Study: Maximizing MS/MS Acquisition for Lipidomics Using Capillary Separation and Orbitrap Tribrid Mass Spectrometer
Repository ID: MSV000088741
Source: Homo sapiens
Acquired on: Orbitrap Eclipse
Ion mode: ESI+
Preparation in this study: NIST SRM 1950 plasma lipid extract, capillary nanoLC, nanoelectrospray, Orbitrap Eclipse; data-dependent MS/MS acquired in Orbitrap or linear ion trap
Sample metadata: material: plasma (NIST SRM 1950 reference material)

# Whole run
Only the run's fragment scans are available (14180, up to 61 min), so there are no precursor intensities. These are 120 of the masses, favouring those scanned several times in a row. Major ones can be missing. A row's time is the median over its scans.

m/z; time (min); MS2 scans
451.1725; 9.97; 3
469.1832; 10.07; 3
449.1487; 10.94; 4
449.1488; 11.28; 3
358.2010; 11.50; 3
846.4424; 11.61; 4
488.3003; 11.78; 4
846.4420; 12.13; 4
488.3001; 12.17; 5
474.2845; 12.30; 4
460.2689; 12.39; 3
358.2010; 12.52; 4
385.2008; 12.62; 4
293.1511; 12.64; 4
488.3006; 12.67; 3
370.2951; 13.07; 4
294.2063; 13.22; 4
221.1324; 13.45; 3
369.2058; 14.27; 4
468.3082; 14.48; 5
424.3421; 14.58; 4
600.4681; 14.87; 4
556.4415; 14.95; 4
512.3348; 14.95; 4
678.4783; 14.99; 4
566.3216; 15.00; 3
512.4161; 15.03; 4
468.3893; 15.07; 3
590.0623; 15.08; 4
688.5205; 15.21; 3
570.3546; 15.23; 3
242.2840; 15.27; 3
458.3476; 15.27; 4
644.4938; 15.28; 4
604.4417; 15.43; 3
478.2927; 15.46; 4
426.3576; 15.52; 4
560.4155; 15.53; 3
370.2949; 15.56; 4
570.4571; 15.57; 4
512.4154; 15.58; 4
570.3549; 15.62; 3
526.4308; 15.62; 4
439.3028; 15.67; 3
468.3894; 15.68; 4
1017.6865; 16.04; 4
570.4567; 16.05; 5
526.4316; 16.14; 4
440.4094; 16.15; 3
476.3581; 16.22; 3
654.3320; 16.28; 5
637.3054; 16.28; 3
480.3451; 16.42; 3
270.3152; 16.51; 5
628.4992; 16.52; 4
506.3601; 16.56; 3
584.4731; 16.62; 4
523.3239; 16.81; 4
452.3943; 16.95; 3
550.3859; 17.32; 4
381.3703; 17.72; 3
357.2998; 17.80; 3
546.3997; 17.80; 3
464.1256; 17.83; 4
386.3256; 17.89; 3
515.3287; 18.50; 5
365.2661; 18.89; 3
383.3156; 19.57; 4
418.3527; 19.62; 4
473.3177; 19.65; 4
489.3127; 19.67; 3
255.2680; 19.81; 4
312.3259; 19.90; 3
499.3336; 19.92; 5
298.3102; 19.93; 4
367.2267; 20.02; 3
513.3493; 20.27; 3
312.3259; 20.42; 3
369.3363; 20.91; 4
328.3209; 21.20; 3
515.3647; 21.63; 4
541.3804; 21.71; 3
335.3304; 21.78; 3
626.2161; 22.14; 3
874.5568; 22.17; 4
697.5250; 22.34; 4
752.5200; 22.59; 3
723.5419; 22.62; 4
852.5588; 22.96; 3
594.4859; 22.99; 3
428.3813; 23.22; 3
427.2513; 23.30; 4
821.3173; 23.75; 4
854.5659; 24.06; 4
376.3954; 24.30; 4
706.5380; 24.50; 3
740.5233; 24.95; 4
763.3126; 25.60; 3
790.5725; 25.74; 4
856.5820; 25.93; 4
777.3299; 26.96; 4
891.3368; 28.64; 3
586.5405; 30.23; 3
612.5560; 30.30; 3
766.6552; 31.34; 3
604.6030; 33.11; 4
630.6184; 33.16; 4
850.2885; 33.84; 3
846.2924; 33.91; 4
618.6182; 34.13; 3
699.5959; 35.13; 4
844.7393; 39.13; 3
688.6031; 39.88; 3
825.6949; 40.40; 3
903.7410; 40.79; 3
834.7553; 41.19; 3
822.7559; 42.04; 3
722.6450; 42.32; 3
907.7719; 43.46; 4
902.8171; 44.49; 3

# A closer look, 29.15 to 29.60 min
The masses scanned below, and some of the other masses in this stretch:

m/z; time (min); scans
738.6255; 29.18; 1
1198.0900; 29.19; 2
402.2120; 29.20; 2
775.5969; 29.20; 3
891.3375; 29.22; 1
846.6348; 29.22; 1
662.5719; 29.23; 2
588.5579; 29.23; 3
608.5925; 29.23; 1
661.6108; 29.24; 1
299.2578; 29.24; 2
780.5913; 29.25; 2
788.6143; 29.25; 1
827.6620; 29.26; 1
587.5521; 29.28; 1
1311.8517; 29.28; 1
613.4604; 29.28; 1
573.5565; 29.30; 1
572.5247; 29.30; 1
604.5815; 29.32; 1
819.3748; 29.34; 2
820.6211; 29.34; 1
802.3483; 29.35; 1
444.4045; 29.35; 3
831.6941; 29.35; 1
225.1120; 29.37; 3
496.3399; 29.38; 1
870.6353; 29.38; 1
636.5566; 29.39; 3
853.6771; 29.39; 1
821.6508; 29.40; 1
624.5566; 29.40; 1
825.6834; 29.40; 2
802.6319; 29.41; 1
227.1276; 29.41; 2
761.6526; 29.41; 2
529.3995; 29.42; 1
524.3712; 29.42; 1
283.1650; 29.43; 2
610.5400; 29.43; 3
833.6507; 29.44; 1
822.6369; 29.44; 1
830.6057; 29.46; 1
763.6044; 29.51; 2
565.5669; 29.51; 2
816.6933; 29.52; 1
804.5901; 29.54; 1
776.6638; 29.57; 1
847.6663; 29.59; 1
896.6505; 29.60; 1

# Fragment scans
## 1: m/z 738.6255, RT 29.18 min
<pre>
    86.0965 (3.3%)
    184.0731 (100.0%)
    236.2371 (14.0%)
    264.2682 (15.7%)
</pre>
Candidate ion formulas, none certain: C44H84NO7+ 0.64. Top candidate: [M+H]+ of C44H83NO7. Under C44H84NO7+: assigned ions: 264.2682 C18H34N+, 236.2371 C16H30N+. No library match.

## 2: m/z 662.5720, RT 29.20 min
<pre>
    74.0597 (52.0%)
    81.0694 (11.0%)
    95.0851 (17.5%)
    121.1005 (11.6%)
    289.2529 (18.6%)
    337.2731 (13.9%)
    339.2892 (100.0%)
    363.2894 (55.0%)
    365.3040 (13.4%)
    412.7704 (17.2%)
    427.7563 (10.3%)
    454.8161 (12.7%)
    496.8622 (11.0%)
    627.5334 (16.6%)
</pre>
Ion formula C41H76NO5+; adduct and structure open. Likely class: Glycerolipids.
Fragment ions:
- 627.5334: C41H71O4+ (loss of H2O + NH3)
- 365.3040: C23H41O3+
- 363.2894: C23H39O3+
- 339.2892: C21H39O3+
- 337.2731: C21H37O3+
- 121.1005: C9H13+
- 95.0851: C7H11+
- 81.0694: C6H9+

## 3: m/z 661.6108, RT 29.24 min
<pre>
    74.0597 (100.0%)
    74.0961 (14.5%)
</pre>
Low-mass fragments fit 74.0961 C4H12N+, 74.0597 C3H8NO+. No formula scored well. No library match.

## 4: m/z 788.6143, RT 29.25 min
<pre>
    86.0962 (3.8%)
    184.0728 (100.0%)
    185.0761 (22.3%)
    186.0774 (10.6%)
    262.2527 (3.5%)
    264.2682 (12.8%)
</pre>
Level 3: PC 36:1 | C44H86NO8P | [M+H]+.
Fragment ions:
- 264.2682: C18H34N+
- 184.0728: C5H15NO4P+

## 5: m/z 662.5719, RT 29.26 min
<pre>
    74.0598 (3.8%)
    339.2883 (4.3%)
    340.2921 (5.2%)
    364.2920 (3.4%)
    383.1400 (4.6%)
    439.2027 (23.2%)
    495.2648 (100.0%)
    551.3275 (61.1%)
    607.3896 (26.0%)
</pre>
Ion formula C41H76NO5+; adduct and structure open. Some main peaks are unassigned, so the spectrum may be mixed.

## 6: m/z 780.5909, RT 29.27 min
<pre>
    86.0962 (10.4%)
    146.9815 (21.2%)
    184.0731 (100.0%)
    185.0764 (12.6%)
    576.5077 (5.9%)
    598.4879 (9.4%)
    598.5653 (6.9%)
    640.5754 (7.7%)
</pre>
Ion formula probably C45H83NO7P+.
Fragment ions:
- 640.5754: C39H79NO3P+
- 576.5077: C33H71NO4P+
- 184.0731: C5H15NO4P+
- 86.0962: C5H12N+

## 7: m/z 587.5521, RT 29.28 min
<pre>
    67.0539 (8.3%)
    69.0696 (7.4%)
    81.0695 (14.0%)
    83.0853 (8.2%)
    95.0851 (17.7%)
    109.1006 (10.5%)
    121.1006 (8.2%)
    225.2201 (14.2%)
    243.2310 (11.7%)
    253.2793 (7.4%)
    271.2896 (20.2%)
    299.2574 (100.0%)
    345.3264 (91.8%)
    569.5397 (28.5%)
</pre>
Precursor loses H2O to 569.5397. Low-mass fragments fit 121.1006 C9H13+, 109.1006 C8H13+, 95.0851 C7H11+, 83.0853 C6H11+, 81.0695 C6H9+, 69.0696 C5H9+, 67.0539 C5H7+. Candidate ion formulas, none certain: C36H76O3P+ 0.15. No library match.

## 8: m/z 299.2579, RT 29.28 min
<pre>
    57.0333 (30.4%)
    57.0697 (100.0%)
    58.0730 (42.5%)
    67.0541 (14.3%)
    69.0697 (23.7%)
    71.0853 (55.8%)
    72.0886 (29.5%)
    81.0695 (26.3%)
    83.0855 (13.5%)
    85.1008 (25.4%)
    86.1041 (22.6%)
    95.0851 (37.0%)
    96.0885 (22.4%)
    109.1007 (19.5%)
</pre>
Probably MG 15:0, C18H36O4, as [M+H-H2O]+.
Fragment ions:
- 109.1007: C8H13+
- 95.0851: C7H11+
- 85.1008: C6H13+
- 83.0855: C6H11+
- 81.0695: C6H9+
- 71.0853: C5H11+
- 69.0697: C5H9+
- 67.0541: C5H7+
- 57.0697: C4H9+
- 57.0333: C3H5O+

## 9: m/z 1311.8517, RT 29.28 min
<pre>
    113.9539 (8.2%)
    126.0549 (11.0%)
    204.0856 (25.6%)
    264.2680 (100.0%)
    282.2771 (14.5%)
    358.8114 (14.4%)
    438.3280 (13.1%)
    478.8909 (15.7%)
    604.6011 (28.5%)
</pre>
[M+H]+ of C66H122N2O23; a weak lead is GA1 d18:1/22:0, CCCCCCCCCCCCCC=CC(O)C(COC1OC(CO)C(OC2OC(CO)C(OC3OC(CO)C(O)C(OC4OC(CO)C(O)C(O)C4O)C3NC(C)=O)C(O)C2O)C(O)C1O)NC(=O)CCCCCCCCCCCCCCCCCCCCC or something close to it. Likely class: Sphingolipids.
Fragment ions:
- 264.2680: C18H34N+
- 204.0856: C8H14NO5+
- 126.0549: C6H8NO2+

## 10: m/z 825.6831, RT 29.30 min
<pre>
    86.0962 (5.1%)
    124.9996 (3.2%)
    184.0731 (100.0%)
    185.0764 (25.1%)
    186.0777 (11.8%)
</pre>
Ion formula C48H94N2O6P+; adduct and structure open.
Fragment ions:
- 184.0731: C5H15NO4P+
- 86.0962: C5H12N+

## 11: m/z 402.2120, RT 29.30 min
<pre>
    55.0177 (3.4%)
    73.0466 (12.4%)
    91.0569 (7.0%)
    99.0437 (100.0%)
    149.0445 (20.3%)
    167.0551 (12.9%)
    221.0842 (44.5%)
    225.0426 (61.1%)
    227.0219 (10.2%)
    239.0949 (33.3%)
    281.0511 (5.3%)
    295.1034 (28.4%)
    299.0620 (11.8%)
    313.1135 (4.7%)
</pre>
Reads as siloxane background ion.

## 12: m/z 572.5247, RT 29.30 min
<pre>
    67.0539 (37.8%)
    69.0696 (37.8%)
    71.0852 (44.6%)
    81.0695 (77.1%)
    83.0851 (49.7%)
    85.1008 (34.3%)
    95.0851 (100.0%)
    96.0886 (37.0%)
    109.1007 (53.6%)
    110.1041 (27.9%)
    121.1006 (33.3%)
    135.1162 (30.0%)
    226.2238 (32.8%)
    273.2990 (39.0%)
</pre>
[M+NH4]+ of DG 31:0, C34H66O5 (rule-based lipid annotation).
Fragment ions:
- 135.1162: C10H15+
- 121.1006: C9H13+
- 109.1007: C8H13+
- 95.0851: C7H11+
- 85.1008: C6H13+
- 83.0851: C6H11+
- 81.0695: C6H9+
- 71.0852: C5H11+
- 69.0696: C5H9+
- 67.0539: C5H7+

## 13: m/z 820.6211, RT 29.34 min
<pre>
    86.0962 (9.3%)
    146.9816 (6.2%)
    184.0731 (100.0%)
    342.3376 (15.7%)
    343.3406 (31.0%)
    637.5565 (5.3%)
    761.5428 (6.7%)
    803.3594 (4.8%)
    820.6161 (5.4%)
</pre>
Lipid PC O-40:6 (C48H86NO7P, [M+H]+); chains and positions are not fixed.
Fragment ions:
- 820.6161: precursor
- 184.0731: C5H15NO4P+
- 86.0962: C5H12N+

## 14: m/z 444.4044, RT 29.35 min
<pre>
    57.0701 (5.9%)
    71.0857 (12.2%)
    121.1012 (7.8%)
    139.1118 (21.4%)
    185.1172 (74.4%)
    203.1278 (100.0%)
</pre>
Ion formula C26H54NO4+; adduct and structure open. Likely class: Fatty Acyls.
Fragment ions:
- 203.1278: C10H19O4+
- 185.1172: C10H17O3+
- 139.1118: C9H15O+
- 121.1012: C9H13+
- 71.0857: C5H11+
- 57.0701: C4H9+

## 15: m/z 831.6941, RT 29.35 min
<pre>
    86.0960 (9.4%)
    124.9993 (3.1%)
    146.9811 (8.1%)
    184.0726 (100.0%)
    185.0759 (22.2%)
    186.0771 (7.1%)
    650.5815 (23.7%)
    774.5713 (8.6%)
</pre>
Probably SM 42:1;O3, C47H95N2O7P, as [M+H]+. Another ion of the same compound would help confirm this.
Fragment ions:
- 650.5815: C37H81NO5P+
- 184.0726: C5H15NO4P+
- 86.0960: C5H12N+

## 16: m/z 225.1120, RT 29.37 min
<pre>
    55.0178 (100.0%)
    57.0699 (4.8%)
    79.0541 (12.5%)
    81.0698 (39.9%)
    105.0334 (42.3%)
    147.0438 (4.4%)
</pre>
Ion formula C12H17O4+; adduct and structure open.
Fragment ions:
- 147.0438: C9H7O2+
- 105.0334: C7H5O+
- 81.0698: C6H9+
- 79.0541: C6H7+
- 57.0699: C4H9+
- 55.0178: C3H3O+

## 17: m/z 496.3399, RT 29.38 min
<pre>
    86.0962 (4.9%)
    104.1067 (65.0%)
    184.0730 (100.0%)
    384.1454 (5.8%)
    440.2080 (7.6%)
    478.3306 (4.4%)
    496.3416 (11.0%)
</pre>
lysophosphatidylcholine; LPC 16:0; C24H50NO7P; [M+H]+.
Fragment ions:
- 496.3416: precursor
- 184.0730: C5H15NO4P+
- 104.1067: C5H14NO+
- 86.0962: C5H12N+

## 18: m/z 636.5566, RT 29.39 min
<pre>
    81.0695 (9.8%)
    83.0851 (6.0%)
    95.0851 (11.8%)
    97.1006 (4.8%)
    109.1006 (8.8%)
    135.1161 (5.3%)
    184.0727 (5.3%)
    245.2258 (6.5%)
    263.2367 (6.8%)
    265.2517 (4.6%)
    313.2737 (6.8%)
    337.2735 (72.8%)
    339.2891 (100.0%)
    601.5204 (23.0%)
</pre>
The fragments point to diacylglycerol: DG 18:1_18:2, C39H70O5, [M+NH4]+.
Fragment ions:
- 339.2891: C21H39O3+
- 337.2735: C21H37O3+
- 313.2737: C19H37O3+
- 265.2517: C18H33O+
- 263.2367: C18H31O+
- 245.2258: C18H29+
- 135.1161: C10H15+
- 109.1006: C8H13+
- 97.1006: C7H13+
- 95.0851: C7H11+
- 83.0851: C6H11+
- 81.0695: C6H9+

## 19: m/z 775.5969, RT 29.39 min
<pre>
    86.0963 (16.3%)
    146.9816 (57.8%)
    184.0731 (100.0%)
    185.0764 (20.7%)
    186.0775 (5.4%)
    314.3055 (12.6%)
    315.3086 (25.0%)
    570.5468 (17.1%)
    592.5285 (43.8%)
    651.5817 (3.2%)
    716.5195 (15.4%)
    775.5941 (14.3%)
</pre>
Tentatively the lipid PC 34:2 (C42H80NO8P, [M+NH4]+).
Fragment ions:
- 775.5941: precursor
- 716.5195: C39H75NO8P+ (loss of C3H9N)
- 592.5285: C37H70NO4+
- 314.3055: C19H40NO2+
- 184.0731: C5H15NO4P+
- 86.0963: C5H12N+

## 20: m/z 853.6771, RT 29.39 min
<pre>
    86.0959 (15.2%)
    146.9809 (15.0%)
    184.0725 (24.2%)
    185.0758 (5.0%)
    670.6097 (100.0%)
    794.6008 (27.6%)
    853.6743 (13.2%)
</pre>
Appears at about the same time as scan 15, and together they fit one molecule, C47H95N2O7P, as [M+H]+ there and [M+Na]+ here. Probably SM 42:1;O3, C47H95N2O7P, as [M+Na]+. This scan alone may not settle the call.
Fragment ions:
- 853.6743: precursor
- 794.6008: C44H86NNaO7P+ (loss of C3H9N)
- 146.9809: C2H5NaO4P+
- 86.0959: C5H12N+

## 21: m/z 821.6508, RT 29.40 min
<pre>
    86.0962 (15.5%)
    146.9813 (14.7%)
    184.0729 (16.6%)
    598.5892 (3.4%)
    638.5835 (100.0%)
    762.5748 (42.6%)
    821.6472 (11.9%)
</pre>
Ion C46H91N2NaO6P+, likely [M+Na]+ of C46H91N2O6P; structure open. Likely class: Sphingolipids.
Fragment ions:
- 821.6472: precursor
- 762.5748: C43H82NNaO6P+ (loss of C3H9N)
- 146.9813: C2H5NaO4P+
- 86.0962: C5H12N+

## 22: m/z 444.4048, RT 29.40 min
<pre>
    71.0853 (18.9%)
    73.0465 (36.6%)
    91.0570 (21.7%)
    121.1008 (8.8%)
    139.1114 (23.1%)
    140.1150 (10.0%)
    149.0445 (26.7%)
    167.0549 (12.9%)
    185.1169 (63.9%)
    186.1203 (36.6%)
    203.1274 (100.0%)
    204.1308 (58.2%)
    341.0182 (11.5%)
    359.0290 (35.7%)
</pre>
Ion C26H54NO4+, likely [M+NH4]+ of C26H50O4; structure open. Some main peaks are unassigned, so the spectrum may be mixed.

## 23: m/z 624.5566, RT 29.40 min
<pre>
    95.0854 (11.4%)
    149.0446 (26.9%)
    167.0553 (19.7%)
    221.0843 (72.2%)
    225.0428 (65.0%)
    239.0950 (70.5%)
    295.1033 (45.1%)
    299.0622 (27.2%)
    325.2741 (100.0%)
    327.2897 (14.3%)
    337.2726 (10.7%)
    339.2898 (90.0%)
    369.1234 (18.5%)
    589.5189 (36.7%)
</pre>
The ion is best explained as C38H74NO5+.
Fragment ions:
- 589.5189: C38H69O4+ (loss of H2O + NH3)
- 339.2898: C24H37N+•
- 337.2726: C21H37O3+
- 149.0446: C5H9O5+
- 95.0854: C7H11+

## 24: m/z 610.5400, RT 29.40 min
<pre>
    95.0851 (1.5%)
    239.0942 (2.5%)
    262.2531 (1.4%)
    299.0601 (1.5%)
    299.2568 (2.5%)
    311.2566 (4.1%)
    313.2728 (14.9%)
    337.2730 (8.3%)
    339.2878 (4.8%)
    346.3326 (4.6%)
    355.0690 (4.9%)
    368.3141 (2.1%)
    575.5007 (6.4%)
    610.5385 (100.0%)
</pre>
Fragments are those of a diacylglycerol. Mass fits DG 34:2, C37H68O5, as [M+NH4]+. Only the total of carbons and double bonds is known.
Fragment ions:
- 610.5385: precursor
- 575.5007: C37H67O4+ (loss of H2O + NH3)
- 368.3141: C22H42NO3+
- 339.2878: C21H39O3+
- 337.2730: C21H37O3+
- 313.2728: C19H37O3+
- 311.2566: C19H35O3+
- 299.2568: C18H35O3+
- 262.2531: C18H32N+
- 95.0851: C7H11+

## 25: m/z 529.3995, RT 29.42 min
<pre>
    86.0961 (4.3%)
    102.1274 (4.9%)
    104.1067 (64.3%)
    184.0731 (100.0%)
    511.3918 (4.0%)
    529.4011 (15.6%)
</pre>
Candidate ion formulas, none certain: C32H53N2O4+ 0.85; C25H58N2O7P+ 0.12. Under C32H53N2O4+: peaks explained: 104.1067 C5H14NO+, 102.1274 C6H16N+, 86.0961 C5H12N+. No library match.

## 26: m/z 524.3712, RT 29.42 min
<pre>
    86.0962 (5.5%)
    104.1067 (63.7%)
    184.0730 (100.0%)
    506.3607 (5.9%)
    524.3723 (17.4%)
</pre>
[M+H]+ of LPC 18:0, C26H54NO7P (rule-based lipid annotation).
Fragment ions:
- 524.3723: precursor
- 506.3607: C26H53NO6P+ (loss of H2O)
- 184.0730: C5H15NO4P+
- 104.1067: C5H14NO+
- 86.0962: C5H12N+

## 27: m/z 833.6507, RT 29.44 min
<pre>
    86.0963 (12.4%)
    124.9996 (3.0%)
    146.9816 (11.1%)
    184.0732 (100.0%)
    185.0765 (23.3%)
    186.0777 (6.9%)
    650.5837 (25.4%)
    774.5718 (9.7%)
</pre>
Ion formula probably C47H91N2NaO6P+.
Fragment ions:
- 146.9816: C2H5NaO4P+
- 86.0963: C5H12N+

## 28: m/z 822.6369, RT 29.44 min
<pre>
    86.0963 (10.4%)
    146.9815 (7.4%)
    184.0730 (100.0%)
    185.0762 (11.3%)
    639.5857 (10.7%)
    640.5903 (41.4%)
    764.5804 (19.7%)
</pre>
Ion C48H89NO7P+, likely [M+H]+ of C48H88NO7P; structure open. Likely class: Glycerophospholipids.
Fragment ions:
- 639.5857: C47H75+
- 184.0730: C5H15NO4P+
- 86.0963: C5H12N+

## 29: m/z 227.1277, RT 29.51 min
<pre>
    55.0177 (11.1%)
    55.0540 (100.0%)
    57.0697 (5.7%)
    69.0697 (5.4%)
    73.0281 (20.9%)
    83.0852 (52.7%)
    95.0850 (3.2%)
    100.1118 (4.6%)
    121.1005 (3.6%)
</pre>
Ion formula C12H19O4+; adduct and structure open.
Fragment ions:
- 83.0852: C6H11+
- 73.0281: C3H5O2+
- 69.0697: C5H9+
- 57.0697: C4H9+
- 55.0540: C4H7+
- 55.0177: C3H3O+

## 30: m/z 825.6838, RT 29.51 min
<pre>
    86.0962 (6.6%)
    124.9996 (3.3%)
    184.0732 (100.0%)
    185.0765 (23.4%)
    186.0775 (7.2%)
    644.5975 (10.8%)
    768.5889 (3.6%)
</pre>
Ion formula C48H94N2O6P+; adduct and structure open.
Fragment ions:
- 644.5975: C42H78NO3+
- 184.0732: C5H15NO4P+
- 86.0962: C5H12N+

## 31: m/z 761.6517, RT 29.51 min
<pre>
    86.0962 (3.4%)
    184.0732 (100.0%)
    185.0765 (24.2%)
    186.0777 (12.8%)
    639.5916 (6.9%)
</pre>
Level 3: SM 38:0;O2 | C43H89N2O6P | [M+H]+.
Fragment ions:
- 184.0732: C5H15NO4P+

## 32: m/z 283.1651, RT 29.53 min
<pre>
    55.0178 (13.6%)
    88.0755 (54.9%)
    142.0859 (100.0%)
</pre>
Ion formula probably C14H23N2O4+.
Fragment ions:
- 142.0859: C7H12NO2+
- 88.0755: C4H10NO+
- 55.0178: C3H3O+

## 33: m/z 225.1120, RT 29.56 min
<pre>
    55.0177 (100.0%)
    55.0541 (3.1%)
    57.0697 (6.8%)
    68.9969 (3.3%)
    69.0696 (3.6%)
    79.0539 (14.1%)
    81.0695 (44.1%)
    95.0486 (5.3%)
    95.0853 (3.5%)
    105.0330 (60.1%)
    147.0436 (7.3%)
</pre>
Ion formula C12H17O4+; adduct and structure open.
Fragment ions:
- 147.0436: C9H7O2+
- 105.0330: C7H5O+
- 95.0486: C6H7O+
- 81.0695: C6H9+
- 79.0539: C6H7+
- 57.0697: C4H9+
- 55.0177: C3H3O+

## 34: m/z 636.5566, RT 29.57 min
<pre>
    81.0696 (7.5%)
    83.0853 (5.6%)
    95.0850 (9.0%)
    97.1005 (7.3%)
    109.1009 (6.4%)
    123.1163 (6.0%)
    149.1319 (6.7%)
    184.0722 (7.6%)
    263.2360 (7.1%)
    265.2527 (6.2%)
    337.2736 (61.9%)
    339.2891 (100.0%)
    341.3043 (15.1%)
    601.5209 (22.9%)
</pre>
Level 3: DG 18:1_18:2 | C39H70O5 | [M+NH4]+.
Fragment ions:
- 341.3043: C21H41O3+
- 339.2891: C21H39O3+
- 337.2736: C21H37O3+
- 265.2527: C18H33O+
- 263.2360: C18H31O+
- 149.1319: C11H17+
- 123.1163: C9H15+
- 109.1009: C8H13+
- 97.1005: C7H13+
- 95.0850: C7H11+
- 83.0853: C6H11+
- 81.0696: C6H9+

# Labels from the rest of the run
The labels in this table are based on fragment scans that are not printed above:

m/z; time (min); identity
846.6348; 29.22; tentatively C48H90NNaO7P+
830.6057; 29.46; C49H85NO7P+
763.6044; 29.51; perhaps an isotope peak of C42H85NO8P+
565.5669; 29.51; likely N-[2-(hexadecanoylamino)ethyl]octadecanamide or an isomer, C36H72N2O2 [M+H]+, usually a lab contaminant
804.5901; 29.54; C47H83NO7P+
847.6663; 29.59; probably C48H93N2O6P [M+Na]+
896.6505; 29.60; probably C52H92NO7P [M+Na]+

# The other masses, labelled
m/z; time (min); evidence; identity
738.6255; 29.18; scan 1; unlabelled
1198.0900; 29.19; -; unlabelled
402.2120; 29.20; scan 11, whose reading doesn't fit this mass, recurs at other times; unlabelled (perhaps background, or a peak's tail)
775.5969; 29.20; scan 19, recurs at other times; tentatively PC 34:2, C42H80NO8P [M+NH4]+ (perhaps background, or a peak's tail)
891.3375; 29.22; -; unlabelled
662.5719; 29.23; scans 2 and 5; C41H76NO5+
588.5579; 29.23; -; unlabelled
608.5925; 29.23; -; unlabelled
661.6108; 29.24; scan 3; unlabelled
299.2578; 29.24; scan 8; likely MG 15:0, C18H36O4 [M+H-H2O]+
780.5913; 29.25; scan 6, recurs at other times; tentatively C45H83NO7P+ (perhaps background, or a peak's tail)
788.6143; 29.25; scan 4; PC 36:1, C44H86NO8P [M+H]+
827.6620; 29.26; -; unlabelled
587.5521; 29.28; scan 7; unlabelled
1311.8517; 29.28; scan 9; tentatively GA1 d18:1/22:0 or an isomer, C66H122N2O23 [M+H]+
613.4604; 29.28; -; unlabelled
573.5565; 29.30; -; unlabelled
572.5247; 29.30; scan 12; DG 31:0, C34H66O5 [M+NH4]+
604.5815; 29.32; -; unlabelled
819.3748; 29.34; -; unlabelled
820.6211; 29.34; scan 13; PC O-40:6, C48H86NO7P [M+H]+
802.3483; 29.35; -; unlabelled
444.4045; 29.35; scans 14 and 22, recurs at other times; probably C26H50O4 [M+NH4]+ (the spectrum may be mixed) (perhaps background, or a peak's tail)
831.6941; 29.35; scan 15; likely SM 42:1;O3, C47H95N2O7P [M+H]+
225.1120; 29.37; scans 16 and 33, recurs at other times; C12H17O4+ (perhaps background, or a peak's tail)
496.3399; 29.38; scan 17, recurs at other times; LPC 16:0, C24H50NO7P [M+H]+ (perhaps background, or a peak's tail)
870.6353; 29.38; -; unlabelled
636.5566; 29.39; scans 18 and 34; DG 18:1_18:2, C39H70O5 [M+NH4]+
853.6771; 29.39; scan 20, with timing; probably [M+Na]+ of the molecule that gives 831.6941 (likely SM 42:1;O3)
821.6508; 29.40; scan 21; probably C46H91N2O6P [M+Na]+
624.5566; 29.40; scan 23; C38H74NO5+
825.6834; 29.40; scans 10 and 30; C48H94N2O6P+
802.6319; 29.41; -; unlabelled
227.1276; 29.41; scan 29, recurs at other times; C12H19O4+ (perhaps background, or a peak's tail)
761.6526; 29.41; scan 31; SM 38:0;O2, C43H89N2O6P [M+H]+
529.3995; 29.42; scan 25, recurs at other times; unlabelled (perhaps background, or a peak's tail)
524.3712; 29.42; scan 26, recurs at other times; LPC 18:0, C26H54NO7P [M+H]+ (perhaps background, or a peak's tail)
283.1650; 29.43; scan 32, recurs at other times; tentatively C14H23N2O4+ (perhaps background, or a peak's tail)
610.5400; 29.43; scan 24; DG 34:2, C37H68O5 [M+NH4]+
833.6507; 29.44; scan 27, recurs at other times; tentatively C47H91N2NaO6P+ (perhaps background, or a peak's tail)
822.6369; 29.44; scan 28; probably C48H88NO7P [M+H]+
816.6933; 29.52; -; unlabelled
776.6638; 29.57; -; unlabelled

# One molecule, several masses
- At 29.35 min, 2 masses probably come from one molecule, likely SM 42:1;O3 (C47H95N2O7P): 831.6941 [M+H]+ and 853.6771 [M+Na]+.